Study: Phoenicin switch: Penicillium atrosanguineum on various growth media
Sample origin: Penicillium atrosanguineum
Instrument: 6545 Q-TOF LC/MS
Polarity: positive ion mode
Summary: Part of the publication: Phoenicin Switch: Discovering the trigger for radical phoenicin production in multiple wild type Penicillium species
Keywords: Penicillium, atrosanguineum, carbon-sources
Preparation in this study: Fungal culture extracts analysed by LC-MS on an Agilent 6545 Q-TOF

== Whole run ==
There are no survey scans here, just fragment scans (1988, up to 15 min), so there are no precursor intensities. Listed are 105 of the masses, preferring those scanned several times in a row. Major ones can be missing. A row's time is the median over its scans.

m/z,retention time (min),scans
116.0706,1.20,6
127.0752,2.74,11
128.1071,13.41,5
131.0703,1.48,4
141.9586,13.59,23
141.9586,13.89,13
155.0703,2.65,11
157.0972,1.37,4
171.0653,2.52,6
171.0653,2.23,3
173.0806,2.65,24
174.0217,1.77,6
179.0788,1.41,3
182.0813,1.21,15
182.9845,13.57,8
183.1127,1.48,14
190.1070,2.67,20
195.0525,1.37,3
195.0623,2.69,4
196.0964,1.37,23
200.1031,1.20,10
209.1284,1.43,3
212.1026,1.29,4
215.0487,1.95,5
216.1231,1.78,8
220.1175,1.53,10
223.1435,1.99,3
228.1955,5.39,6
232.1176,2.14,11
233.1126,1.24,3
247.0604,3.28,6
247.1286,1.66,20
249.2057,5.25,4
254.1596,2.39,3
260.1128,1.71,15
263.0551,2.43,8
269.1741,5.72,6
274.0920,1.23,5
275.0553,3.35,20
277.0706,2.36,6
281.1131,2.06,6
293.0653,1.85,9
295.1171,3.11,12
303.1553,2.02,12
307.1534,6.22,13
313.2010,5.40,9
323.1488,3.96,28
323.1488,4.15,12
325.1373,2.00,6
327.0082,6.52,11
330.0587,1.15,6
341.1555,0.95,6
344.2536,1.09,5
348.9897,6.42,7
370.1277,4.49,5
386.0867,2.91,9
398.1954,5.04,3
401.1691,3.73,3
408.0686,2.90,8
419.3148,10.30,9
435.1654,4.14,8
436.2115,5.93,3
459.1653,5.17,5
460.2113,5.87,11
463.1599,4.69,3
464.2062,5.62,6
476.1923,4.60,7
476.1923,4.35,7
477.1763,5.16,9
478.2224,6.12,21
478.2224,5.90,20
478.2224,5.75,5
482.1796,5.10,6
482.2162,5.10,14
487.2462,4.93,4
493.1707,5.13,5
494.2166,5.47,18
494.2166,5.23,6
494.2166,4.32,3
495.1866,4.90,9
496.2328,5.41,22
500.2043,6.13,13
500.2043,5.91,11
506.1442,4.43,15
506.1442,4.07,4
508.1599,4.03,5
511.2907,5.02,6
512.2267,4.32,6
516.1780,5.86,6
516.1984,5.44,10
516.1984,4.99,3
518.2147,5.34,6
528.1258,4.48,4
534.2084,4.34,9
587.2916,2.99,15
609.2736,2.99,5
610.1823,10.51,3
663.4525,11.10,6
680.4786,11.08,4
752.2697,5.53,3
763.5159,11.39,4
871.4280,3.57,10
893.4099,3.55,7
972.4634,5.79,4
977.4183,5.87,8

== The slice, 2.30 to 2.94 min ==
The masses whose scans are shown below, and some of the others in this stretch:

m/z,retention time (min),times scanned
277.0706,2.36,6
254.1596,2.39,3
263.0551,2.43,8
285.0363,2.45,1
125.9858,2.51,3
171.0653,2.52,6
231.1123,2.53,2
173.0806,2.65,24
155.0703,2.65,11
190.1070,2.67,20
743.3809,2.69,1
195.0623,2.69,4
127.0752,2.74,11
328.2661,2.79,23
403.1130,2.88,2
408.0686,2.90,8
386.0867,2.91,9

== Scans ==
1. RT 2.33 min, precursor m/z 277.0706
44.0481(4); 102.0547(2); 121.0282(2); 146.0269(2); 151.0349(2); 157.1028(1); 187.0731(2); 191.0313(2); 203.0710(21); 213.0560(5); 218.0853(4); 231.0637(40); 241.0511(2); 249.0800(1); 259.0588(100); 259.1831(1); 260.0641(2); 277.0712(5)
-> Likely formula C14H12O6 ([M+H]+, ion C14H13O6+).
Fragment ions:
- 203.0710 = C12H11O3+
- 231.0637 = C13H11O4+
- 259.0588 = C14H11O5+
- 277.0712 = C14H13O6+ (precursor)

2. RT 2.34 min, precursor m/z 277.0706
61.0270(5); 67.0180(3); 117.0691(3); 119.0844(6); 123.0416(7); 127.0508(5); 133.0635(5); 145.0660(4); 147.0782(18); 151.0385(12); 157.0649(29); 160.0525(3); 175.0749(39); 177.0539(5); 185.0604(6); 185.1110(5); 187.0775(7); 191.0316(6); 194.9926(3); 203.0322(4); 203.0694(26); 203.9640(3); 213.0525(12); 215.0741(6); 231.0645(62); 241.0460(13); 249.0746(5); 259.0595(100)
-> Likely formula C14H12O6 ([M+H]+, ion C14H13O6+).
Fragment ions:
- 133.0635 = C9H9O+
- 151.0385 = C8H7O3+
- 157.0649 = C11H9O+
- 175.0749 = C11H11O2+
- 177.0539 = C10H9O3+
- 185.0604 = C12H9O2+
- 203.0694 = C12H11O3+
- 231.0645 = C13H11O4+
- 249.0746 = C13H13O5+
- 259.0595 = C14H11O5+

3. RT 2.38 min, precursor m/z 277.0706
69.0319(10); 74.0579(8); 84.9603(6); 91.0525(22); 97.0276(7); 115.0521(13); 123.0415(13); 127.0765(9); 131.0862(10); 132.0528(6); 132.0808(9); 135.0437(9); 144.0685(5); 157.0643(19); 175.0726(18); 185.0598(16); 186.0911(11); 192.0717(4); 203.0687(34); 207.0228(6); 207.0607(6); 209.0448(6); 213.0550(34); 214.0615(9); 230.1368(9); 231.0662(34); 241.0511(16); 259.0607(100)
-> Likely formula C14H12O6 ([M+H]+, ion C14H13O6+).
Fragment ions:
- 97.0276 = C5H5O2+
- 131.0862 = C10H11+
- 135.0437 = C8H7O2+
- 157.0643 = C11H9O+
- 185.0598 = C12H9O2+
- 203.0687 = C12H11O3+
- 209.0448 = C10H9O5+
- 213.0550 = C13H9O3+
- 231.0662 = C13H11O4+
- 259.0607 = C14H11O5+

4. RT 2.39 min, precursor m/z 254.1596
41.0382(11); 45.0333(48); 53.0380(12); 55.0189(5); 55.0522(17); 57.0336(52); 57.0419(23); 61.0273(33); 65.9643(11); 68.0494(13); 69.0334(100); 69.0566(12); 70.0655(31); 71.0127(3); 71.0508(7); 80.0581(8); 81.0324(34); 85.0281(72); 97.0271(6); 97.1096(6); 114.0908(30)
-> Ion formula C10H24NO6+; adduct and structure open.
Fragment ions:
- 41.0382 = C3H5+
- 45.0333 = C2H5O+
- 53.0380 = C4H5+
- 57.0336 = C3H5O+
- 61.0273 = C2H5O2+
- 69.0334 = C4H5O+
- 81.0324 = C5H5O+
- 85.0281 = C4H5O2+

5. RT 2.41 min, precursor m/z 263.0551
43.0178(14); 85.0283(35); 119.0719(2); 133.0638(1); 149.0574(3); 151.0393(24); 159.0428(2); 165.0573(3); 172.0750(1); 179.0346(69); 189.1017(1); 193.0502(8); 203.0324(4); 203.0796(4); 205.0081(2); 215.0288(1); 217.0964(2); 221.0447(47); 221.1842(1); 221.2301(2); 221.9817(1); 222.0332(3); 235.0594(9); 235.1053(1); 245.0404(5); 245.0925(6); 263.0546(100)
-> Likely formula C13H10O6 ([M+H]+, ion C13H11O6+).
Chance of each structure for C13H10O6 [M+H]+:
- CC1=CC(=O)C(=Cc2c(O)cc(C)oc2=O)C(=O)O1: 34%
- Erubescenschromone A, CC1=CC(=O)C2(COc3cc(O)c(O)cc3C2=O)O1: 6%
- not listed: 60%
Fragment ions:
- 43.0178 = C2H3O+
- 85.0283 = C4H5O2+
- 151.0393 = C8H7O3+
- 179.0346 = C9H7O4+
- 193.0502 = C10H9O4+
- 203.0324 = C11H7O4+
- 221.0447 = C11H9O5+
- 235.0594 = C12H11O5+
- 263.0546 = C13H11O6+ (precursor)

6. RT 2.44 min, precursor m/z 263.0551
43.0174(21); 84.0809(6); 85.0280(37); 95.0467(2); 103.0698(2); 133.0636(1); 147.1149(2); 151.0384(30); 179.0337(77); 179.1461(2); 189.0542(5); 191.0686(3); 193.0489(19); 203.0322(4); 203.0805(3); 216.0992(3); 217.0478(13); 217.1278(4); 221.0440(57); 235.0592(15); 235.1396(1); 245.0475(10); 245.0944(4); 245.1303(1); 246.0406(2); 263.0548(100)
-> Likely formula C13H10O6 ([M+H]+, ion C13H11O6+).
Chance of each structure for C13H10O6 [M+H]+:
- CC1=CC(=O)C(=Cc2c(O)cc(C)oc2=O)C(=O)O1: 34%
- Erubescenschromone A, CC1=CC(=O)C2(COc3cc(O)c(O)cc3C2=O)O1: 6%
- not listed: 60%
Fragment ions:
- 43.0174 = C2H3O+
- 85.0280 = C4H5O2+
- 151.0384 = C8H7O3+
- 179.0337 = C9H7O4+
- 189.0542 = C11H9O3+
- 193.0489 = C10H9O4+
- 203.0322 = C11H7O4+
- 217.0478 = C12H9O4+
- 221.0440 = C11H9O5+
- 235.0592 = C12H11O5+
- 263.0548 = C13H11O6+ (precursor)

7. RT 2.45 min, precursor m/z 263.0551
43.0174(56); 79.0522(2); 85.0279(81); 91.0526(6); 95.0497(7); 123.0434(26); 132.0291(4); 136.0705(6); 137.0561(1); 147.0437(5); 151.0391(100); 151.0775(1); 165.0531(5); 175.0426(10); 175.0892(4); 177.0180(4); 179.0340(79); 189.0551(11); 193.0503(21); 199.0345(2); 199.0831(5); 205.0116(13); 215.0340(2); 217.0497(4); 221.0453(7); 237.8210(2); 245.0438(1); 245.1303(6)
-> Likely formula C13H10O6 ([M+H]+, ion C13H11O6+).
Chance of each structure for C13H10O6 [M+H]+:
- CC1=CC(=O)C(=Cc2c(O)cc(C)oc2=O)C(=O)O1: 24%
- Erubescenschromone A, CC1=CC(=O)C2(COc3cc(O)c(O)cc3C2=O)O1: 5%
- not listed: 71%
Fragment ions:
- 43.0174 = C2H3O+
- 85.0279 = C4H5O2+
- 95.0497 = C6H7O+
- 123.0434 = C7H7O2+
- 147.0437 = C9H7O2+
- 151.0391 = C8H7O3+
- 177.0180 = C9H5O4+
- 179.0340 = C9H7O4+
- 189.0551 = C11H9O3+
- 193.0503 = C10H9O4+
- 221.0453 = C11H9O5+

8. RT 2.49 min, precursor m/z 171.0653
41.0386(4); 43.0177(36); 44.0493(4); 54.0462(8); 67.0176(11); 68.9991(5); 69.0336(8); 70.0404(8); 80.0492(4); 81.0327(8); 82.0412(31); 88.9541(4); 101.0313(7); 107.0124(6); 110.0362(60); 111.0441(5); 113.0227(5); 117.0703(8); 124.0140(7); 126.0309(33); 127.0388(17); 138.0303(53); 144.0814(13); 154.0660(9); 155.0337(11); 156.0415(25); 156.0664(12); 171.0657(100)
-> Likely formula C8H10O4 ([M+H]+, ion C8H11O4+).
Chance of each structure for C8H10O4 [M+H]+:
- 2,3-dimethoxy-6-methylpyran-4-one, COc1oc(C)cc(=O)c1OC: 23%
- 3,5-dimethoxy-2-methylpyran-4-one, COc1coc(C)c(OC)c1=O: 12%
- COc1c(C)oc(C)c(O)c1=O (in silico): 3%
- not listed: 62%
Fragment ions:
- 41.0386 = C3H5+
- 43.0177 = C2H3O+
- 67.0176 = C4H3O+
- 69.0336 = C4H5O+
- 81.0327 = C5H5O+
- 110.0362 = C6H6O2+•
- 111.0441 = C6H7O2+
- 113.0227 = C5H5O3+
- 126.0309 = C6H6O3+•
- 127.0388 = C6H7O3+
- 138.0303 = C7H6O3+•
- 155.0337 = C7H7O4+
- 156.0415 = C7H8O4+•
- 171.0657 = C8H11O4+ (precursor)

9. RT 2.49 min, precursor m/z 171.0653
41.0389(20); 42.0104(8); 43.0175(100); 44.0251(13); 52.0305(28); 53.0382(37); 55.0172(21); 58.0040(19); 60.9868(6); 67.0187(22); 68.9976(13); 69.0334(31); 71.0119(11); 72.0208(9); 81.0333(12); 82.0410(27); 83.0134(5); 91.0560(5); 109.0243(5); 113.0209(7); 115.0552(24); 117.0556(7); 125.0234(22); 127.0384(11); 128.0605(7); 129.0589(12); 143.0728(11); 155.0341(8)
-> Likely formula C8H10O4 ([M+H]+, ion C8H11O4+).
Chance of each structure for C8H10O4 [M+H]+:
- 2,3-dimethoxy-6-methylpyran-4-one, COc1oc(C)cc(=O)c1OC: 23%
- COc1c(CO)oc(C)cc1=O (in silico): 4%
- not listed: 73%
Fragment ions:
- 41.0389 = C3H5+
- 43.0175 = C2H3O+
- 53.0382 = C4H5+
- 55.0172 = C3H3O+
- 67.0187 = C4H3O+
- 68.9976 = C3HO2+
- 69.0334 = C4H5O+
- 71.0119 = C3H3O2+
- 81.0333 = C5H5O+
- 83.0134 = C4H3O2+
- 125.0234 = C6H5O3+
- 127.0384 = C6H7O3+
- 155.0341 = C7H7O4+

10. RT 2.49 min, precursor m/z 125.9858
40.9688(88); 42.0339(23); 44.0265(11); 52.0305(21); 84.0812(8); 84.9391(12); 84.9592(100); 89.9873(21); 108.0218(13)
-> Likely inorganic or metal-containing ion. A better scan would help confirm this.

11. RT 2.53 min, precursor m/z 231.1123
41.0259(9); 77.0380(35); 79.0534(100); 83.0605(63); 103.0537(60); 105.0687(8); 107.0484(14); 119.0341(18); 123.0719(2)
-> Likely formula C13H14N2O2 ([M+H]+, ion C13H15N2O2+). Likely class: Phenylpropanoic acids.
Fragment ions:
- 77.0380 = C6H5+
- 79.0534 = C6H7+
- 83.0605 = C4H7N2+
- 103.0537 = C8H7+
- 105.0687 = C8H9+
- 107.0484 = C7H7O+

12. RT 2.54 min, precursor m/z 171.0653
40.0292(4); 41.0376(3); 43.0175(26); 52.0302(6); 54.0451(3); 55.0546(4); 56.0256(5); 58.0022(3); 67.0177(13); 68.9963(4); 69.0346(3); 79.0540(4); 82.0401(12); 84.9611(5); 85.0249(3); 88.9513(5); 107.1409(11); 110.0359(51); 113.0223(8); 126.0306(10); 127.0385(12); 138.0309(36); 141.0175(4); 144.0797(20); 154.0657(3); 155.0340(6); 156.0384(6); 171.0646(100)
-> Likely formula C8H10O4 ([M+H]+, ion C8H11O4+).
Chance of each structure for C8H10O4 [M+H]+:
- 2,3-dimethoxy-6-methylpyran-4-one, COc1oc(C)cc(=O)c1OC: 23%
- 3,5-dimethoxy-2-methylpyran-4-one, COc1coc(C)c(OC)c1=O: 12%
- COc1c(C)oc(C)c(O)c1=O (in silico): 3%
- not listed: 62%
Fragment ions:
- 41.0376 = C3H5+
- 43.0175 = C2H3O+
- 55.0546 = C4H7+
- 67.0177 = C4H3O+
- 68.9963 = C3HO2+
- 79.0540 = C6H7+
- 110.0359 = C6H6O2+•
- 113.0223 = C5H5O3+
- 126.0306 = C6H6O3+•
- 127.0385 = C6H7O3+
- 138.0309 = C7H6O3+•
- 141.0175 = C6H5O4+
- 155.0340 = C7H7O4+
- 171.0646 = C8H11O4+ (precursor)

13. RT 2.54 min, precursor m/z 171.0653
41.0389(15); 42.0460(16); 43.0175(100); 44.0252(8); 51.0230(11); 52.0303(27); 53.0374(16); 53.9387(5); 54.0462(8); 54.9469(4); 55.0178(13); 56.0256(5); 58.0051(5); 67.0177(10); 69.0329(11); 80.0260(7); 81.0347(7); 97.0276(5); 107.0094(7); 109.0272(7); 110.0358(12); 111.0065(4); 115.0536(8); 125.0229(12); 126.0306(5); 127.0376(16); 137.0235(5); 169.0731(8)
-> Likely formula C8H10O4 ([M+H]+, ion C8H11O4+).
Chance of each structure for C8H10O4 [M+H]+:
- 2,3-dimethoxy-6-methylpyran-4-one, COc1oc(C)cc(=O)c1OC: 23%
- COc1c(CO)oc(C)cc1=O (in silico): 4%
- not listed: 73%
Fragment ions:
- 41.0389 = C3H5+
- 43.0175 = C2H3O+
- 51.0230 = C4H3+
- 53.0374 = C4H5+
- 55.0178 = C3H3O+
- 67.0177 = C4H3O+
- 69.0329 = C4H5O+
- 97.0276 = C5H5O2+
- 109.0272 = C6H5O2+
- 110.0358 = C6H6O2+•
- 111.0065 = C5H3O3+
- 125.0229 = C6H5O3+
- 137.0235 = C7H5O3+

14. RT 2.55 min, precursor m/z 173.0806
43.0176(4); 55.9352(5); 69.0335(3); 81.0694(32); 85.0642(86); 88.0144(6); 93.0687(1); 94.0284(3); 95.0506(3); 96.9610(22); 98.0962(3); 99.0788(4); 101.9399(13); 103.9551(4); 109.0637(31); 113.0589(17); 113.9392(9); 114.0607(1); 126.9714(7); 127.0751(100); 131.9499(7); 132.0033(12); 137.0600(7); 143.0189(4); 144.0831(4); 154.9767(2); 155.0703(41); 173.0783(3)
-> Ion formula C8H13O4+; adduct and structure open.
Fragment ions:
- 81.0694 = C6H9+
- 85.0642 = C5H9O+
- 109.0637 = C7H9O+
- 113.0589 = C6H9O2+
- 127.0751 = C7H11O2+
- 137.0600 = C8H9O2+
- 155.0703 = C8H11O3+

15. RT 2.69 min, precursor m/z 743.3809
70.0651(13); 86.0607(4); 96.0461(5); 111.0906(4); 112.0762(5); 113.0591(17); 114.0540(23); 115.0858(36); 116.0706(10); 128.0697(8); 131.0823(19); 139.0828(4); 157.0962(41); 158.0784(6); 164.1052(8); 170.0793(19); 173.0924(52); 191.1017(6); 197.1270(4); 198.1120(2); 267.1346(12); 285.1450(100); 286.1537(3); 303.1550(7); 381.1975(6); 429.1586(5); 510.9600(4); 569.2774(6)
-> Candidate ion formulas, none certain: C33H55N6O13+, score 0.72. If right, neutral C33H54N6O13, [M+H]+. Under C33H55N6O13+: assigned ions: 191.1017 C7H15N2O4+, 173.0924 C7H13N2O3+, 157.0962 C7H13N2O2+, 131.0823 C5H11N2O2+, 128.0697 C6H10NO2+, 116.0706 C5H10NO2+, 115.0858 C5H11N2O+, 114.0540 C5H8NO2+, 113.0591 C6H9O2+, 112.0762 C6H10NO+, 111.0906 C6H11N2+, 86.0607 C4H8NO+, 70.0651 C4H8N+.

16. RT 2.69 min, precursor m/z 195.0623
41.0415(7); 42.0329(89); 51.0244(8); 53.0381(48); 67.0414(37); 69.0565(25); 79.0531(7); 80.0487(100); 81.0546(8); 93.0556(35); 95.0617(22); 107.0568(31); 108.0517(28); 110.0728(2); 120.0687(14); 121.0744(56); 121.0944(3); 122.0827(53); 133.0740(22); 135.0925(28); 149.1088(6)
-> Ion formula C8H12NaO4+; adduct and structure open. This ion alone may not settle the call. Some main peaks are unassigned, so the spectrum may be mixed.

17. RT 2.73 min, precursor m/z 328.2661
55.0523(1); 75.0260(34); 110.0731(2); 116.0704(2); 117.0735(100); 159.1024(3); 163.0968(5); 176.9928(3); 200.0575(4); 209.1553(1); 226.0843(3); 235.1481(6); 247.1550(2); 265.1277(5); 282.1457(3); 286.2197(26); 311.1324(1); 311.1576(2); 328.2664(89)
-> Losses from the precursor: C3H6 to 286.2197. Candidate ion formulas, none certain: C19H38NOS+, score 0.21.

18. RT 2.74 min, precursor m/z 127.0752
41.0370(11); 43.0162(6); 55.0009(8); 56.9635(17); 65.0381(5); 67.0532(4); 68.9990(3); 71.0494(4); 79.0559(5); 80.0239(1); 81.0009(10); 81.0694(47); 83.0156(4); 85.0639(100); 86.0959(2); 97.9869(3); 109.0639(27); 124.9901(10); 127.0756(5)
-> Likely formula C7H10O2 ([M+H]+, ion C7H11O2+). A better scan would help confirm this.
Fragment ions:
- 65.0381 = C5H5+
- 67.0532 = C5H7+
- 71.0494 = C4H7O+
- 81.0694 = C6H9+
- 85.0639 = C5H9O+
- 109.0639 = C7H9O+
- 127.0756 = C7H11O2+ (precursor)

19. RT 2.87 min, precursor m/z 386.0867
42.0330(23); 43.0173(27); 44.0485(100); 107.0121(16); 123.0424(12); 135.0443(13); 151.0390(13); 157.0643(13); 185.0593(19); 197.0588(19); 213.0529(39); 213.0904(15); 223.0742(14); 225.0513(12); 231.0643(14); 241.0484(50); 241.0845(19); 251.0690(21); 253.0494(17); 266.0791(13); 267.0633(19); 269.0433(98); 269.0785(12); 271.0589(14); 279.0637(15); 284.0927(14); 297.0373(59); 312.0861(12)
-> Likely metal adduct ion.

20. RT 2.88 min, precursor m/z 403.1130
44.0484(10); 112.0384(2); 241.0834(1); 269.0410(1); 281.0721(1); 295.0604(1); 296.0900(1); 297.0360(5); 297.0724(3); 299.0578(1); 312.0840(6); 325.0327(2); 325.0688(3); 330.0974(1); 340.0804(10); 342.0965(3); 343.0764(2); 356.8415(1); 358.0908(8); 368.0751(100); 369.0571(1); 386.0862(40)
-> Likely formula C19H18N2O8 ([M+H]+, ion C19H19N2O8+).
Fragment ions:
- 44.0484 = C2H6N+
- 297.0360 = C11H9N2O8+
- 340.0804 = C18H14NO6+
- 358.0908 = C18H16NO7+
- 368.0751 = C19H14NO7+
- 386.0862 = C19H16NO8+

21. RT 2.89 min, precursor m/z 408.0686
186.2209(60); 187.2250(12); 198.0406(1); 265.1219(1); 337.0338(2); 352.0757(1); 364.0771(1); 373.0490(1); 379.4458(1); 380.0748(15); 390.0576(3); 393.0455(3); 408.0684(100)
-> Ion formula C19H15NNaO8+; adduct and structure open. This ion alone may not settle the call.

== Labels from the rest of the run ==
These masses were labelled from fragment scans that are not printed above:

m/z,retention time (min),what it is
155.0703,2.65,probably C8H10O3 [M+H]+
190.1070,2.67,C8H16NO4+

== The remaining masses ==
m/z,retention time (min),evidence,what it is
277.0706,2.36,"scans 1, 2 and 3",probably C14H12O6 [M+H]+
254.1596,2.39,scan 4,C10H24NO6+
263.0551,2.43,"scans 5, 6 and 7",probably C13H10O6 [M+H]+
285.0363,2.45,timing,probably [M+Na]+ of the molecule that gives 263.0551 (C13H10O6)
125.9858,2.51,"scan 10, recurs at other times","probably an inorganic or metal-containing ion (perhaps background, or a peak's tail)"
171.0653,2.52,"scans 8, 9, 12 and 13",probably C8H10O4 [M+H]+
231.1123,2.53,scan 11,probably C13H14N2O2 [M+H]+
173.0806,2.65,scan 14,C8H13O4+
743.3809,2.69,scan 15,unlabelled
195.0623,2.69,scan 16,probably C8H12NaO4+ (the spectrum may be mixed)
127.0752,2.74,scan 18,probably C7H10O2 [M+H]+
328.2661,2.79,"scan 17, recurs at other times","unlabelled (perhaps background, or a peak's tail)"
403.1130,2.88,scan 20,probably C19H18N2O8 [M+H]+
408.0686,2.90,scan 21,probably C19H15NNaO8+
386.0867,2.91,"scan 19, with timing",probably [M+H-NH3]+ of the molecule that gives 403.1130 (C19H18N2O8)

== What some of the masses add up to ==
- At 2.43 min, 2 masses probably come from one molecule, C13H10O6: 263.0551 [M+H]+ and 285.0363 [M+Na]+.
- At 2.88 min, 2 masses probably come from one molecule, C19H18N2O8: 403.1130 [M+H]+ and 386.0867 [M+H-NH3]+.